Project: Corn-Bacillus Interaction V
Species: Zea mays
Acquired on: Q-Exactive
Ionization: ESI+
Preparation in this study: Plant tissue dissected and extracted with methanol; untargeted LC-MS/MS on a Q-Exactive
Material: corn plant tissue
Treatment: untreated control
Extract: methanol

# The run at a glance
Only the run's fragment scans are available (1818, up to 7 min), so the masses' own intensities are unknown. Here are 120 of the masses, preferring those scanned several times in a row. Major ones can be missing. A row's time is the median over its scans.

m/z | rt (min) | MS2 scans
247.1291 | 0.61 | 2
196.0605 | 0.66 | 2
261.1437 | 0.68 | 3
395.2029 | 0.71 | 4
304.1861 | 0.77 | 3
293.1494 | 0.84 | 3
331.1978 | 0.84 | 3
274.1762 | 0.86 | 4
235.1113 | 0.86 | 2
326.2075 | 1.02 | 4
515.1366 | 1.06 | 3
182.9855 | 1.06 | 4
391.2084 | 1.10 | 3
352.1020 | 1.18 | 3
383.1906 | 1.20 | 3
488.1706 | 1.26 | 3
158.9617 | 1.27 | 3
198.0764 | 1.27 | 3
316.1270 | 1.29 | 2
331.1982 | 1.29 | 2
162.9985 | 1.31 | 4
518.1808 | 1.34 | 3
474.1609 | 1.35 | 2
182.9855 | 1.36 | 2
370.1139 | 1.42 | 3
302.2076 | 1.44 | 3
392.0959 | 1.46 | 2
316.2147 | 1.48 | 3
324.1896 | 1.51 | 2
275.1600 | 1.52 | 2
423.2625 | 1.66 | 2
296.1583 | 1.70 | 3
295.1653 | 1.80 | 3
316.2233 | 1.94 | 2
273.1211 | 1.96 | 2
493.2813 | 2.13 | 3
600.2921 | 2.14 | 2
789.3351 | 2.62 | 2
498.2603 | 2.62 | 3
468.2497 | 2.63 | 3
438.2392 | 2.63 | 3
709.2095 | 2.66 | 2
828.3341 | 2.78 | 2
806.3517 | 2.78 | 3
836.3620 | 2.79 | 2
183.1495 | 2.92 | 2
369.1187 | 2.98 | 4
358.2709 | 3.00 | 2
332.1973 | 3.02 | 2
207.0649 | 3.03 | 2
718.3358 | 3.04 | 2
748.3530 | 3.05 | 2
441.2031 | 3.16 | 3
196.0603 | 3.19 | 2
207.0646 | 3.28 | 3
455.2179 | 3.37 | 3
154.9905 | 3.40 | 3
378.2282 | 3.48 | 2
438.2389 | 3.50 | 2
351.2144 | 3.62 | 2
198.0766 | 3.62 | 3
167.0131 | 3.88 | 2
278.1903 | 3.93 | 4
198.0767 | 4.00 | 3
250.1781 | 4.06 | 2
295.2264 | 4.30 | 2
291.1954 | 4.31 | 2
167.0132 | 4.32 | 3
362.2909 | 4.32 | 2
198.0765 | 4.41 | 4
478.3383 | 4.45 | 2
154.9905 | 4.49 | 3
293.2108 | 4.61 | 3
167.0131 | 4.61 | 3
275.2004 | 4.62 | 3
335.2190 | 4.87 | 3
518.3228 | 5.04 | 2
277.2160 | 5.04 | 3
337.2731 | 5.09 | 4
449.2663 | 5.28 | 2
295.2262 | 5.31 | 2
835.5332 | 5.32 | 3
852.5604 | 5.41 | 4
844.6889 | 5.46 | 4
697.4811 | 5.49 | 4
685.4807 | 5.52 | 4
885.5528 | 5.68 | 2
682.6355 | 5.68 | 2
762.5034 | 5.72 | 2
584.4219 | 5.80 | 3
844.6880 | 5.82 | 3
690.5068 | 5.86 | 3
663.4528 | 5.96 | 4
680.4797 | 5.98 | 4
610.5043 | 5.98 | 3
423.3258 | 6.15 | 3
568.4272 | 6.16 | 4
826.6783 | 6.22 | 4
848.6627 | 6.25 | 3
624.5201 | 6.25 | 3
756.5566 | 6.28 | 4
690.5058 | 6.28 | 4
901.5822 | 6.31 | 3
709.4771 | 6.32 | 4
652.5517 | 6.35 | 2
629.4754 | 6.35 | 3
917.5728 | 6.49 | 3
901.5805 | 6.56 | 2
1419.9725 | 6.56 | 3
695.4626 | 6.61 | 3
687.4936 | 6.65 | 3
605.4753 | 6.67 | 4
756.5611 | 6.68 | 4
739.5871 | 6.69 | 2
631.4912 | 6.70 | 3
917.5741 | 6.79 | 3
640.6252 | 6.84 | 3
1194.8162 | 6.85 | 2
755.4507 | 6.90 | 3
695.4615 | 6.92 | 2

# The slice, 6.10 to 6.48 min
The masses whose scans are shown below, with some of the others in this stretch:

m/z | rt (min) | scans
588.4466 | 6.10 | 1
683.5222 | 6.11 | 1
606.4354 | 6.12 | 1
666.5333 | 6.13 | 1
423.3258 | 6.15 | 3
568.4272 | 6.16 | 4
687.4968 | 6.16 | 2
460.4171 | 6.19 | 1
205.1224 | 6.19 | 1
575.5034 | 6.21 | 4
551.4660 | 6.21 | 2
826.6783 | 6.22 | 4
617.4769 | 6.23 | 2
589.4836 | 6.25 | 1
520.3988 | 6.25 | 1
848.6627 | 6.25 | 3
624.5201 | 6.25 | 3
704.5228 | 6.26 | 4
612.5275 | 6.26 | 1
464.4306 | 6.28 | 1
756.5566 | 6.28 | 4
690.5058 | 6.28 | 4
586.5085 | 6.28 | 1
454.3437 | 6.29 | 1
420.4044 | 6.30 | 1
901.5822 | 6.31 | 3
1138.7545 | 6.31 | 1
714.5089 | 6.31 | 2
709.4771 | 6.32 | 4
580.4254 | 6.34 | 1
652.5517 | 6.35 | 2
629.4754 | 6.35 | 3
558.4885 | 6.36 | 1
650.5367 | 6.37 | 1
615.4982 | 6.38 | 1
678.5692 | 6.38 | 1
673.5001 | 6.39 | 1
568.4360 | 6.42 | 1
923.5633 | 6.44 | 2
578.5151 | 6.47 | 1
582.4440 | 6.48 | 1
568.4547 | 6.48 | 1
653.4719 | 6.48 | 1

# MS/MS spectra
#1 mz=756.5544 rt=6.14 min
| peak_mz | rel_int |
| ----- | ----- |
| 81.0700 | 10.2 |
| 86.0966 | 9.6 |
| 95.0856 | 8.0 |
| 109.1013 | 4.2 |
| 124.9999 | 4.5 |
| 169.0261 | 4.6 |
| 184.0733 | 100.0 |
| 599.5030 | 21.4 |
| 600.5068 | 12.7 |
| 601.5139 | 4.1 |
phosphatidylcholine; PC 34:3; C42H78NO8P; [M+H]+.
Peak assignments:
  599.5030 C39H67O4+
  184.0733 C5H15NO4P+
  169.0261 C4H10O5P+
  124.9999 C2H6O4P+
  109.1013 C8H13+
  95.0856 C7H11+
  86.0966 C5H12N+
  81.0700 C6H9+

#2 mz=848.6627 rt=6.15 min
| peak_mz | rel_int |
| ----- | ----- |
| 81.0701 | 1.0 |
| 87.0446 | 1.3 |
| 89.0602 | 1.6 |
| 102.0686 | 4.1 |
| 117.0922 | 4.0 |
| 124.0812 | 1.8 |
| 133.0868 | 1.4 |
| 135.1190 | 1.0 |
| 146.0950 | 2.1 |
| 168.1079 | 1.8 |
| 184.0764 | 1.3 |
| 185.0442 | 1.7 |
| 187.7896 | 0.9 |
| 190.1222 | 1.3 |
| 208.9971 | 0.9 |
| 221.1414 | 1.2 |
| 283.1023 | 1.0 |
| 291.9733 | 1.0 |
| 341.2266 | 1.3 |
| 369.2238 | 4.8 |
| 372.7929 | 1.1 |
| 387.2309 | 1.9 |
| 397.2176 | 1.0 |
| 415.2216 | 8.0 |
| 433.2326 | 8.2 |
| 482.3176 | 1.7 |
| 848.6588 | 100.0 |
Probably HexCer 42:2;O3, C48H91NO9, as [M+Na]+. Another ion of the same compound would help confirm this.
Peak assignments:
  848.6588 C48H91NNaO9+ (precursor)
  341.2266 C26H29+
  283.1023 C10H19O9+
  190.1222 C12H16NO+
  185.0442 C8H9O5+
  184.0764 C12H10NO+
  146.0950 C8H13NNa+
  87.0446 C4H7O2+
  81.0701 C6H9+

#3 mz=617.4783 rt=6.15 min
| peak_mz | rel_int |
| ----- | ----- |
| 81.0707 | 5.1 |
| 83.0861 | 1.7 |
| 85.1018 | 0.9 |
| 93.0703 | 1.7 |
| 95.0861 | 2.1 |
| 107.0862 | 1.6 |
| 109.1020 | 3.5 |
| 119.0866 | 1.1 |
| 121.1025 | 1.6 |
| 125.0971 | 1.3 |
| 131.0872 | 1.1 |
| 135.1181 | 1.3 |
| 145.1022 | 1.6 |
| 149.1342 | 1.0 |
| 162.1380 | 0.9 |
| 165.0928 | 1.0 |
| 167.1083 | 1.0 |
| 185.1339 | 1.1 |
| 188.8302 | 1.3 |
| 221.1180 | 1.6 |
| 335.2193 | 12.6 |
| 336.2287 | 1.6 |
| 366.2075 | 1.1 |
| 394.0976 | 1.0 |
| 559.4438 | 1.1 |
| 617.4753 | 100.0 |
Likely formula C36H66O6 ([M+Na]+, ion C36H66NaO6+). A better scan would help confirm this.
Peak assignments:
  617.4753 C36H66NaO6+ (precursor)
  221.1180 C13H17O3+
  145.1022 C11H13+
  125.0971 C8H13O+
  119.0866 C9H11+
  109.1020 C8H13+
  107.0862 C8H11+
  95.0861 C7H11+
  93.0703 C7H9+
  85.1018 C6H13+
  83.0861 C6H11+
  81.0707 C6H9+

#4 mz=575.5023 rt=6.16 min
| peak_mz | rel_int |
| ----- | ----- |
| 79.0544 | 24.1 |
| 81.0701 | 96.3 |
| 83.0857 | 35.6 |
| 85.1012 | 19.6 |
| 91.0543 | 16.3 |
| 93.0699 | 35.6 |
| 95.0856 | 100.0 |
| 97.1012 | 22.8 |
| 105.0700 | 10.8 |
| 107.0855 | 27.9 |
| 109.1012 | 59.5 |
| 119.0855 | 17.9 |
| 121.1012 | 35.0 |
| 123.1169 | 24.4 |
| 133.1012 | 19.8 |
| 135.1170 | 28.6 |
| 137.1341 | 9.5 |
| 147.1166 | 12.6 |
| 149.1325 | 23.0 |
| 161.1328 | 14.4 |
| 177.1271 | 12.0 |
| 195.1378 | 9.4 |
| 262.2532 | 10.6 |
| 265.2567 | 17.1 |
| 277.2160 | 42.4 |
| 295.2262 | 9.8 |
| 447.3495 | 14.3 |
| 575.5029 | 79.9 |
Likely formula C37H68O5 ([M+H-H2O]+, ion C37H67O4+). Likely class: Glycerolipids.
Peak assignments:
  575.5029 C37H67O4+ (precursor)
  447.3495 C28H47O4+
  295.2262 C18H31O3+
  277.2160 C18H29O2+
  195.1378 C12H19O2+
  177.1271 C12H17O+
  161.1328 C12H17+
  149.1325 C11H17+
  147.1166 C11H15+
  135.1170 C10H15+
  133.1012 C10H13+
  123.1169 C9H15+
  121.1012 C9H13+
  119.0855 C9H11+
  109.1012 C8H13+
  107.0855 C8H11+
  105.0700 C8H9+
  97.1012 C7H13+
  95.0856 C7H11+
  93.0699 C7H9+
  91.0543 C7H7+
  85.1012 C6H13+
  83.0857 C6H11+
  81.0701 C6H9+
  79.0544 C6H7+

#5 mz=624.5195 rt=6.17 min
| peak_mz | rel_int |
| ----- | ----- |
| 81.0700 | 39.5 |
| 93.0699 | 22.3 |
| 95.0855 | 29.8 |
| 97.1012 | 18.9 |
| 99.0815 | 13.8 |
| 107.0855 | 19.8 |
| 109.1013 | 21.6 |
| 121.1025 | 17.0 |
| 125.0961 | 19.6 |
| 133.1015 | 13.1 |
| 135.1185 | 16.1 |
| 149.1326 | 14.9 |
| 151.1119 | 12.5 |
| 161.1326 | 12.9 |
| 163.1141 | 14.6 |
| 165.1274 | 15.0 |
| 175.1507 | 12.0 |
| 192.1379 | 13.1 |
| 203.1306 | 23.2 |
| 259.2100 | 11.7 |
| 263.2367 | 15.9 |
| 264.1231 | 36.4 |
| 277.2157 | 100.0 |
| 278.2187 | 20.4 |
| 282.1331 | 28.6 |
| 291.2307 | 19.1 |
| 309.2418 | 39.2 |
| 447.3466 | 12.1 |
Tentative composition C37H70NO6+.
Peak assignments:
  309.2418 C19H33O3+
  291.2307 C19H31O2+
  282.1331 C14H20NO5+
  277.2157 C18H29O2+
  264.1231 C14H18NO4+
  263.2367 C18H31O+
  203.1306 C13H17NO+•
  192.1379 C12H18NO+
  165.1274 C11H17O+
  161.1326 C12H17+
  151.1119 C10H15O+
  149.1326 C11H17+
  133.1015 C10H13+
  125.0961 C8H13O+
  109.1013 C8H13+
  107.0855 C8H11+
  99.0815 C6H11O+
  97.1012 C7H13+
  95.0855 C7H11+
  93.0699 C7H9+
  81.0700 C6H9+

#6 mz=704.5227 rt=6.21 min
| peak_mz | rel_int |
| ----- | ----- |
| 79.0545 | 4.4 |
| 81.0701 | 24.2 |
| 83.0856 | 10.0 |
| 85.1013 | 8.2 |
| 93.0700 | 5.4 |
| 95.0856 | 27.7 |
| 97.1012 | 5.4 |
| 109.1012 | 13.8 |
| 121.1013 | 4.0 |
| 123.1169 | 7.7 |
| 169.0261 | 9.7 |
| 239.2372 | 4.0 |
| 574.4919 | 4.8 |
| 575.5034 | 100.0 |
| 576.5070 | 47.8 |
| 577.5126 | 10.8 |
Ion formula C38H75NO8P+; adduct and structure open.
Peak assignments:
  575.5034 C37H67O4+
  574.4919 C33H69NO4P+
  239.2372 C16H31O+
  169.0261 C4H10O5P+
  123.1169 C9H15+
  121.1013 C9H13+
  109.1012 C8H13+
  97.1012 C7H13+
  95.0856 C7H11+
  93.0700 C7H9+
  85.1013 C6H13+
  83.0856 C6H11+
  81.0701 C6H9+
  79.0545 C6H7+

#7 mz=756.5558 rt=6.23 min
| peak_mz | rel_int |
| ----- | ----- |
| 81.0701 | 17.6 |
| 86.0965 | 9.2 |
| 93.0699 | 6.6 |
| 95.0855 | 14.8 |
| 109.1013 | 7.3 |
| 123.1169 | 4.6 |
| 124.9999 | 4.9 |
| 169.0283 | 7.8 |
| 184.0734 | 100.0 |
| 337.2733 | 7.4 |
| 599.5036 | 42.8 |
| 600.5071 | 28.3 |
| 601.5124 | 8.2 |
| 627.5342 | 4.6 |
PC 34:3, C42H78NO8P, [M+H]+; phosphatidylcholine by its class-specific fragments.
Peak assignments:
  627.5342 C41H71O4+
  599.5036 C39H67O4+
  337.2733 C21H37O3+
  184.0734 C5H15NO4P+
  124.9999 C2H6O4P+
  123.1169 C9H15+
  109.1013 C8H13+
  95.0855 C7H11+
  93.0699 C7H9+
  86.0965 C5H12N+
  81.0701 C6H9+

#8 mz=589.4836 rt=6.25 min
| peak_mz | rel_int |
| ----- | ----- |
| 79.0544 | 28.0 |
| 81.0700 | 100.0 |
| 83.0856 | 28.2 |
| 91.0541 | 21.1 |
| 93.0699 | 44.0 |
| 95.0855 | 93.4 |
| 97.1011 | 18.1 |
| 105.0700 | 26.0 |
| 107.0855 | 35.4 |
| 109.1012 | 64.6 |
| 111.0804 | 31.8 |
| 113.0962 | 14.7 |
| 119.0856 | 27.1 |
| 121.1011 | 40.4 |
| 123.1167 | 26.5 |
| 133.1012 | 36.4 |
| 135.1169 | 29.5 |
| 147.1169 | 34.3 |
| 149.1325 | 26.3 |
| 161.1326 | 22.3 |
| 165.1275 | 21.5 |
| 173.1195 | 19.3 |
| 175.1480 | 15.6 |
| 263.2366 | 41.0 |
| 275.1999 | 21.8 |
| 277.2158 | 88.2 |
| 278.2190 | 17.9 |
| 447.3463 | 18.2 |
Candidate ion formulas, none certain: C37H65O5+ 0.67. If C37H65O5+: assigned ions: 447.3463 C28H47O4+, 277.2158 C18H29O2+, 275.1999 C18H27O2+, 263.2366 C18H31O+, 175.1480 C13H19+, 165.1275 C11H17O+, 161.1326 C12H17+, 149.1325 C11H17+, 147.1169 C11H15+, 135.1169 C10H15+, 133.1012 C10H13+, 123.1167 C9H15+, 121.1011 C9H13+, 119.0856 C9H11+, 113.0962 C7H13O+, 111.0804 C7H11O+, 109.1012 C8H13+, 107.0855 C8H11+, 105.0700 C8H9+, 97.1011 C7H13+, 95.0855 C7H11+, 93.0699 C7H9+, 91.0541 C7H7+, 83.0856 C6H11+, 81.0700 C6H9+, 79.0544 C6H7+. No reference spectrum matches.

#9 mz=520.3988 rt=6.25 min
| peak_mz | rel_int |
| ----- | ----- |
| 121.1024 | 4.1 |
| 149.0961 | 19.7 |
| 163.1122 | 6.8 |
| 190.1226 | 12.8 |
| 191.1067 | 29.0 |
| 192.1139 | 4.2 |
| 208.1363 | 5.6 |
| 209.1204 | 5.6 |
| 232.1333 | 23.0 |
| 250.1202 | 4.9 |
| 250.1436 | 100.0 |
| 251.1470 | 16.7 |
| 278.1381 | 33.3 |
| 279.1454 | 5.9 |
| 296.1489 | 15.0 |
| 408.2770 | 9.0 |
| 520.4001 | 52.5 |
Candidate ion formulas, none certain: C31H54NO5+ 0.73. If C31H54NO5+: assigned product ions: 408.2770 C23H38NO5+, 296.1489 C15H22NO5+, 278.1381 C15H20NO4+, 250.1436 C14H20NO3+, 232.1333 C14H18NO2+, 191.1067 C12H15O2+, 190.1226 C12H16NO+, 163.1122 C11H15O+, 149.0961 C10H13O+. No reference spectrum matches.

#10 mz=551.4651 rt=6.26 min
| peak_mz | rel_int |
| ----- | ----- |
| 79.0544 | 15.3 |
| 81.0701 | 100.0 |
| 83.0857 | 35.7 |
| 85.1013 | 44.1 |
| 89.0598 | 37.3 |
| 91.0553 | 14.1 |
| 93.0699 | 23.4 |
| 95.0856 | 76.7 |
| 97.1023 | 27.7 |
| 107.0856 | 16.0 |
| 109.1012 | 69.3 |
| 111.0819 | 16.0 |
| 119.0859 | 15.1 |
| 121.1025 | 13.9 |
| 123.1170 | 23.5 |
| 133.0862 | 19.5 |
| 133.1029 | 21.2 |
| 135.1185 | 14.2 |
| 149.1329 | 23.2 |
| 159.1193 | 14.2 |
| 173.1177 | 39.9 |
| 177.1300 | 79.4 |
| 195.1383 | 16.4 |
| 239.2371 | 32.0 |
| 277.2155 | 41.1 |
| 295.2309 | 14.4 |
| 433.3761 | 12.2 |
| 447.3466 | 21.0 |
Tentative composition C34H63O5+.
Peak assignments:
  277.2155 C18H29O2+
  239.2371 C16H31O+
  195.1383 C12H19O2+
  173.1177 C9H17O3+
  149.1329 C11H17+
  123.1170 C9H15+
  119.0859 C9H11+
  109.1012 C8H13+
  107.0856 C8H11+
  97.1023 C7H13+
  95.0856 C7H11+
  93.0699 C7H9+
  91.0553 C7H7+
  85.1013 C6H13+
  83.0857 C6H11+
  81.0701 C6H9+
  79.0544 C6H7+

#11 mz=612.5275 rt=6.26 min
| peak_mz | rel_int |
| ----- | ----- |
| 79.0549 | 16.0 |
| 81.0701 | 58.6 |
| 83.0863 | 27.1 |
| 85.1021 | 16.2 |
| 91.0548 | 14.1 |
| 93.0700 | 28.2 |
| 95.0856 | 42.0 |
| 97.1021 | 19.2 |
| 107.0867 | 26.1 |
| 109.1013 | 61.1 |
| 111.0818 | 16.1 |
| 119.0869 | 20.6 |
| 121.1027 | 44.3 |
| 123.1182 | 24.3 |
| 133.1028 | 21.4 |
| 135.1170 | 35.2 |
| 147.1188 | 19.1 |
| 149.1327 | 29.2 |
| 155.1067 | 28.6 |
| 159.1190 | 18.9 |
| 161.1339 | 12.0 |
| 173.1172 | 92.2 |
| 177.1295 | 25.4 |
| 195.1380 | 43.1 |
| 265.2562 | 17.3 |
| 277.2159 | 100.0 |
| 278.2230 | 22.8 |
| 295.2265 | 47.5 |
Small ions: 149.1327 C11H17+, 135.1170 C10H15+, 109.1013 C8H13+, 107.0867 C8H11+, 97.1021 C7H13+, 95.0856 C7H11+, 93.0700 C7H9+, 91.0548 C7H7+, 85.1021 C6H13+, 83.0863 C6H11+, 81.0701 C6H9+, 79.0549 C6H7+. No confident formula. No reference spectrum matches.

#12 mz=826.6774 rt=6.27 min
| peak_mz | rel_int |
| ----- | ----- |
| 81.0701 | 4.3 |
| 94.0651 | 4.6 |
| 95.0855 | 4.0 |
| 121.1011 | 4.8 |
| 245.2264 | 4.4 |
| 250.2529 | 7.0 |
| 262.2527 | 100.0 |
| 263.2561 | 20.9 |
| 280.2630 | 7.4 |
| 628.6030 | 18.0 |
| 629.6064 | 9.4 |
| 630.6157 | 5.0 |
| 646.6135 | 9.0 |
Appears at about the same time as scan 2, and together they fit one molecule, C48H91NO9, as [M+Na]+ there and [M+H]+ here. So this ion is probably C48H92NO9+.
Peak assignments:
  646.6135 C42H80NO3+
  630.6157 C42H80NO2+
  628.6030 C42H78NO2+
  280.2630 C18H34NO+
  262.2527 C18H32N+
  250.2529 C17H32N+
  245.2264 C18H29+
  121.1011 C9H13+
  95.0855 C7H11+
  94.0651 C6H8N+
  81.0701 C6H9+

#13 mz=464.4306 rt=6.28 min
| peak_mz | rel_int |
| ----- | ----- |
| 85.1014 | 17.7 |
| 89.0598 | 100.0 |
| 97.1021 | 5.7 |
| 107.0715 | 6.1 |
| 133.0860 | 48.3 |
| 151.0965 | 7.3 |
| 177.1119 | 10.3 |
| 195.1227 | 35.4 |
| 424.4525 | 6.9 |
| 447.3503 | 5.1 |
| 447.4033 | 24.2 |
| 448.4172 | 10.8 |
[M+NH4]+ of C26H54O5; a weak lead is 2-[2-[2-(2-octadecoxyethoxy)ethoxy]ethoxy]ethanol, CCCCCCCCCCCCCCCCCCOCCOCCOCCOCCO or something close to it. Likely class: Organooxygen compounds.
Peak assignments:
  447.4033 C26H55O5+ (NH3 lost)
  195.1227 C8H19O5+
  151.0965 C6H15O4+
  107.0715 C4H11O3+
  97.1021 C7H13+
  85.1014 C6H13+

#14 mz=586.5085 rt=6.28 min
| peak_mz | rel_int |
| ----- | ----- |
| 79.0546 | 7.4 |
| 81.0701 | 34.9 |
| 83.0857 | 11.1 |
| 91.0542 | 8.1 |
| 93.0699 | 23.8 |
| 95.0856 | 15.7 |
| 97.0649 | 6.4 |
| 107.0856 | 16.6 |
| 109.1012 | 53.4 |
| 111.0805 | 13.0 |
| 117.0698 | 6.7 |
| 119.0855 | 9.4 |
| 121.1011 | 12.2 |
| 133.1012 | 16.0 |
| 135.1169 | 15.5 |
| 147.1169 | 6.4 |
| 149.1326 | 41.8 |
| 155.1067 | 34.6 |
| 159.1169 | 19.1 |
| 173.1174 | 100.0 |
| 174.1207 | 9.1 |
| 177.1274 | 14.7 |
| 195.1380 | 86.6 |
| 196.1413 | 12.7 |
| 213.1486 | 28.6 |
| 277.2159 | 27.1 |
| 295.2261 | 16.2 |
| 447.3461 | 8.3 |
Tentative composition C34H68NO6+. This spectrum alone may not be enough to confirm it.
Peak assignments:
  295.2261 C18H31O3+
  277.2159 C18H29O2+
  213.1486 C12H21O3+
  195.1380 C12H19O2+
  177.1274 C12H17O+
  173.1174 C9H17O3+
  159.1169 C12H15+
  155.1067 C9H15O2+
  149.1326 C11H17+
  147.1169 C11H15+
  135.1169 C10H15+
  133.1012 C10H13+
  121.1011 C9H13+
  119.0855 C9H11+
  117.0698 C9H9+
  111.0805 C7H11O+
  109.1012 C8H13+
  107.0856 C8H11+
  97.0649 C6H9O+
  95.0856 C7H11+
  93.0699 C7H9+
  91.0542 C7H7+
  83.0857 C6H11+
  81.0701 C6H9+
  79.0546 C6H7+

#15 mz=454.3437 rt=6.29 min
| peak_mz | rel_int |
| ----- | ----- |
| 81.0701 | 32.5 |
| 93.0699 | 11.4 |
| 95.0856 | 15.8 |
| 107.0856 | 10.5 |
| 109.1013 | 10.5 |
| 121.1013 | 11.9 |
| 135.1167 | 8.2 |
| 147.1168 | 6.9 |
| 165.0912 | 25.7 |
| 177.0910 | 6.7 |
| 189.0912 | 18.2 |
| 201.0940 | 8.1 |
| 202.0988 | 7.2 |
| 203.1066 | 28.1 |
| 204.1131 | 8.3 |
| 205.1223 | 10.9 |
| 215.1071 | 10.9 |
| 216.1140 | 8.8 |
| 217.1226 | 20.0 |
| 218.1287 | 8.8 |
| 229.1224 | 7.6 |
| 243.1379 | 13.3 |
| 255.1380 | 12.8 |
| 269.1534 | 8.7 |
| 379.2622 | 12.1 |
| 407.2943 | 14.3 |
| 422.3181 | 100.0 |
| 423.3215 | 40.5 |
Mass differences fit CH4O to 422.3181. Small ions: 147.1168 C11H15+, 135.1167 C10H15+, 121.1013 C9H13+, 109.1013 C8H13+, 107.0856 C8H11+, 95.0856 C7H11+, 93.0699 C7H9+, 81.0701 C6H9+. Candidate ion formulas, none certain: C28H44N3O2+ 0.11. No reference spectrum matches.

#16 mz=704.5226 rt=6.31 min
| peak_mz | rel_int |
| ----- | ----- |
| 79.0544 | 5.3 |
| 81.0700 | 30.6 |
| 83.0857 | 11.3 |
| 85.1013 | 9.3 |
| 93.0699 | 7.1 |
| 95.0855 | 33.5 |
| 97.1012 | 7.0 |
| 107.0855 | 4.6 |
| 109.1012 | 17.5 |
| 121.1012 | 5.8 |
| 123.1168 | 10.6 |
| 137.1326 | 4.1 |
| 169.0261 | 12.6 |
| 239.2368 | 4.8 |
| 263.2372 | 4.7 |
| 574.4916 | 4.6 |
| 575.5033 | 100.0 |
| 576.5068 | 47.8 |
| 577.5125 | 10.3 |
Ion formula C38H75NO8P+; adduct and structure open. Likely class: Glycerophospholipids.
Peak assignments:
  575.5033 C37H67O4+
  574.4916 C33H69NO4P+
  263.2372 C18H31O+
  239.2368 C16H31O+
  169.0261 C4H10O5P+
  137.1326 C10H17+
  123.1168 C9H15+
  121.1012 C9H13+
  109.1012 C8H13+
  107.0855 C8H11+
  97.1012 C7H13+
  95.0855 C7H11+
  93.0699 C7H9+
  85.1013 C6H13+
  83.0857 C6H11+
  81.0700 C6H9+
  79.0544 C6H7+

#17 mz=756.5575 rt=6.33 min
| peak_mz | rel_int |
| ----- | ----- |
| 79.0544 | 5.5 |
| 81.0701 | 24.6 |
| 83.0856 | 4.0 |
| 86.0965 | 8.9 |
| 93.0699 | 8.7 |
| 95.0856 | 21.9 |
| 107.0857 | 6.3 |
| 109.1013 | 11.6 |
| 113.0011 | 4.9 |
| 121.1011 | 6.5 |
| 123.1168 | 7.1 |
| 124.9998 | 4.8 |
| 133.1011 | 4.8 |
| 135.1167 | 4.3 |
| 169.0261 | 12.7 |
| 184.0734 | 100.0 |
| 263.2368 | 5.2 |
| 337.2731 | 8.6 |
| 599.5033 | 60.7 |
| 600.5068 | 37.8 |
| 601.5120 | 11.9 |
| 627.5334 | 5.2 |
Lipid: PC 34:3 (C42H78NO8P, [M+H]+).
Peak assignments:
  627.5334 C41H71O4+
  599.5033 C39H67O4+
  337.2731 C21H37O3+
  263.2368 C18H31O+
  184.0734 C5H15NO4P+
  169.0261 C4H10O5P+
  135.1167 C10H15+
  133.1011 C10H13+
  124.9998 C2H6O4P+
  123.1168 C9H15+
  121.1011 C9H13+
  109.1013 C8H13+
  107.0857 C8H11+
  95.0856 C7H11+
  93.0699 C7H9+
  86.0965 C5H12N+
  83.0856 C6H11+
  81.0701 C6H9+
  79.0544 C6H7+

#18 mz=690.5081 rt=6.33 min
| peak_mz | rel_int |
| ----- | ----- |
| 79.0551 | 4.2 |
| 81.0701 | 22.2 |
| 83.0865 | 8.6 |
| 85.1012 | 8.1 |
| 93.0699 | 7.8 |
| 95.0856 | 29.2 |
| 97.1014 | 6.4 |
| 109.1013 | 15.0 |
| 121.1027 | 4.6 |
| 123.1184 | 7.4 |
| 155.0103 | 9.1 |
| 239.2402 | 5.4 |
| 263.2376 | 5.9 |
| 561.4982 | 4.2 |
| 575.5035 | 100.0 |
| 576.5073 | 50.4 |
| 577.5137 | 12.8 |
Ion formula C37H73NO8P+; adduct and structure open. Likely class: Glycerophospholipids.
Peak assignments:
  576.5073 C33H71NO4P+
  561.4982 C33H70O4P+
  263.2376 C18H31O+
  155.0103 C3H8O5P+
  109.1013 C8H13+
  97.1014 C7H13+
  95.0856 C7H11+
  93.0699 C7H9+
  85.1012 C6H13+
  83.0865 C6H11+
  81.0701 C6H9+
  79.0551 C6H7+

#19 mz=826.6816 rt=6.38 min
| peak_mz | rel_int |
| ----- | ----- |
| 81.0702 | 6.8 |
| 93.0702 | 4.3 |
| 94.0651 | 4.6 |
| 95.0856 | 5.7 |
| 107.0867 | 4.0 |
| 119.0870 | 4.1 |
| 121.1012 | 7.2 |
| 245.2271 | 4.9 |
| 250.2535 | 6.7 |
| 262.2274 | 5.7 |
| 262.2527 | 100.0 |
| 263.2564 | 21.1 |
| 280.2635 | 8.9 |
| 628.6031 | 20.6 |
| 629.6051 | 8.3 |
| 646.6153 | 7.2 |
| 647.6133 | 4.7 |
This mass peaks at the same time as that of scan 2, and together they fit one molecule, C48H91NO9, as [M+Na]+ there and [M+H]+ here. So this ion is probably C48H92NO9+.
Peak assignments:
  647.6133 C46H79O+
  646.6153 C42H80NO3+
  628.6031 C42H78NO2+
  280.2635 C18H34NO+
  262.2527 C18H32N+
  250.2535 C17H32N+
  245.2271 C18H29+
  121.1012 C9H13+
  107.0867 C8H11+
  95.0856 C7H11+
  94.0651 C6H8N+
  93.0702 C7H9+
  81.0702 C6H9+

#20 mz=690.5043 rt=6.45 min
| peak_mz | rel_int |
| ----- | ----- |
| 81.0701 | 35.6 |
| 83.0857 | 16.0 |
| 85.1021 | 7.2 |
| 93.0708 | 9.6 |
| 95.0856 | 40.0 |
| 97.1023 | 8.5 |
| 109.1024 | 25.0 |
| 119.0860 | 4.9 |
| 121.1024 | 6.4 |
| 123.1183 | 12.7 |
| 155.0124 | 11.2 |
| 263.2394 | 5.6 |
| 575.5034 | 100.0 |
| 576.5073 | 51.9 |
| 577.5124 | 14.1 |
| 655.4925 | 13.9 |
Ion formula C37H73NO8P+; adduct and structure open. Likely class: Glycerophospholipids.
Peak assignments:
  655.4925 C37H70NO6P+•
  119.0860 C9H11+
  109.1024 C8H13+
  97.1023 C7H13+
  95.0856 C7H11+
  93.0708 C7H9+
  85.1021 C6H13+
  83.0857 C6H11+
  81.0701 C6H9+

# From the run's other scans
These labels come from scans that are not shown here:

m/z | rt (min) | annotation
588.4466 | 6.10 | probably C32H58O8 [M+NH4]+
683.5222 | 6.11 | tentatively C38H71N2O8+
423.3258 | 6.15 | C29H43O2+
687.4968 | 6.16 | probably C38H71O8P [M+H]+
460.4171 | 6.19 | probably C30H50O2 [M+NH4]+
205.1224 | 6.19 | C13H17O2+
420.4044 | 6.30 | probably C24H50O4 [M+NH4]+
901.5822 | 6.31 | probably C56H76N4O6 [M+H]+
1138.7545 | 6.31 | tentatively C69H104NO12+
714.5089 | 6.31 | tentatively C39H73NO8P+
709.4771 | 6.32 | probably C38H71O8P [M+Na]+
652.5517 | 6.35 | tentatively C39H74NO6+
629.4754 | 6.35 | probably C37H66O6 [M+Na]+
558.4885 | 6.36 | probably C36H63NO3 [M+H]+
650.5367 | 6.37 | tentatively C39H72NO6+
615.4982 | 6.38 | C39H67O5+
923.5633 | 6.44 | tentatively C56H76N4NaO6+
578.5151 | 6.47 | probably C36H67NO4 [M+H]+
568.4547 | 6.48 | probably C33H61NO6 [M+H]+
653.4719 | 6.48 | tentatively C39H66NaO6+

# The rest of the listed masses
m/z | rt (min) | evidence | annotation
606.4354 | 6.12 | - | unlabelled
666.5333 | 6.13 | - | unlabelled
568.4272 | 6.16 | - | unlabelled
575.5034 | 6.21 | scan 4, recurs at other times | probably C37H68O5 [M+H-H2O]+ (perhaps background, or a peak's tail)
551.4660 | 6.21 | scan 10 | tentatively C34H63O5+
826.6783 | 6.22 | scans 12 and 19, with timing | probably [M+H]+ of the molecule that gives 848.6627 (likely HexCer 42:2;O3)
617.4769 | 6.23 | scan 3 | probably C36H66O6 [M+Na]+
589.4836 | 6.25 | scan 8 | unlabelled
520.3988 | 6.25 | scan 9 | unlabelled
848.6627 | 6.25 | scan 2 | likely HexCer 42:2;O3, C48H91NO9 [M+Na]+
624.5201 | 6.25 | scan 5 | tentatively C37H70NO6+
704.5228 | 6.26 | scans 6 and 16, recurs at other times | C38H75NO8P+ (perhaps background, or a peak's tail)
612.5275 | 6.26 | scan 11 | unlabelled
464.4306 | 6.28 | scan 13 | tentatively 2-[2-[2-(2-octadecoxyethoxy)ethoxy]ethoxy]ethanol or an isomer, C26H54O5 [M+NH4]+, usually a lab contaminant
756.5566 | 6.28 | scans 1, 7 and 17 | PC 34:3, C42H78NO8P [M+H]+
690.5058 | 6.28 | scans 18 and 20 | C37H73NO8P+
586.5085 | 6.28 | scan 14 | tentatively C34H68NO6+
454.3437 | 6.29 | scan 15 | unlabelled
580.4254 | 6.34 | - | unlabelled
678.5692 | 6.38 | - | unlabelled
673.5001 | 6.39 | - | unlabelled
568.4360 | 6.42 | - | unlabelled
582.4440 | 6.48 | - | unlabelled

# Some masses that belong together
- At 6.25 min, 2 masses probably come from one molecule, likely HexCer 42:2;O3 (C48H91NO9): 848.6627 [M+Na]+ and 826.6783 [M+H]+.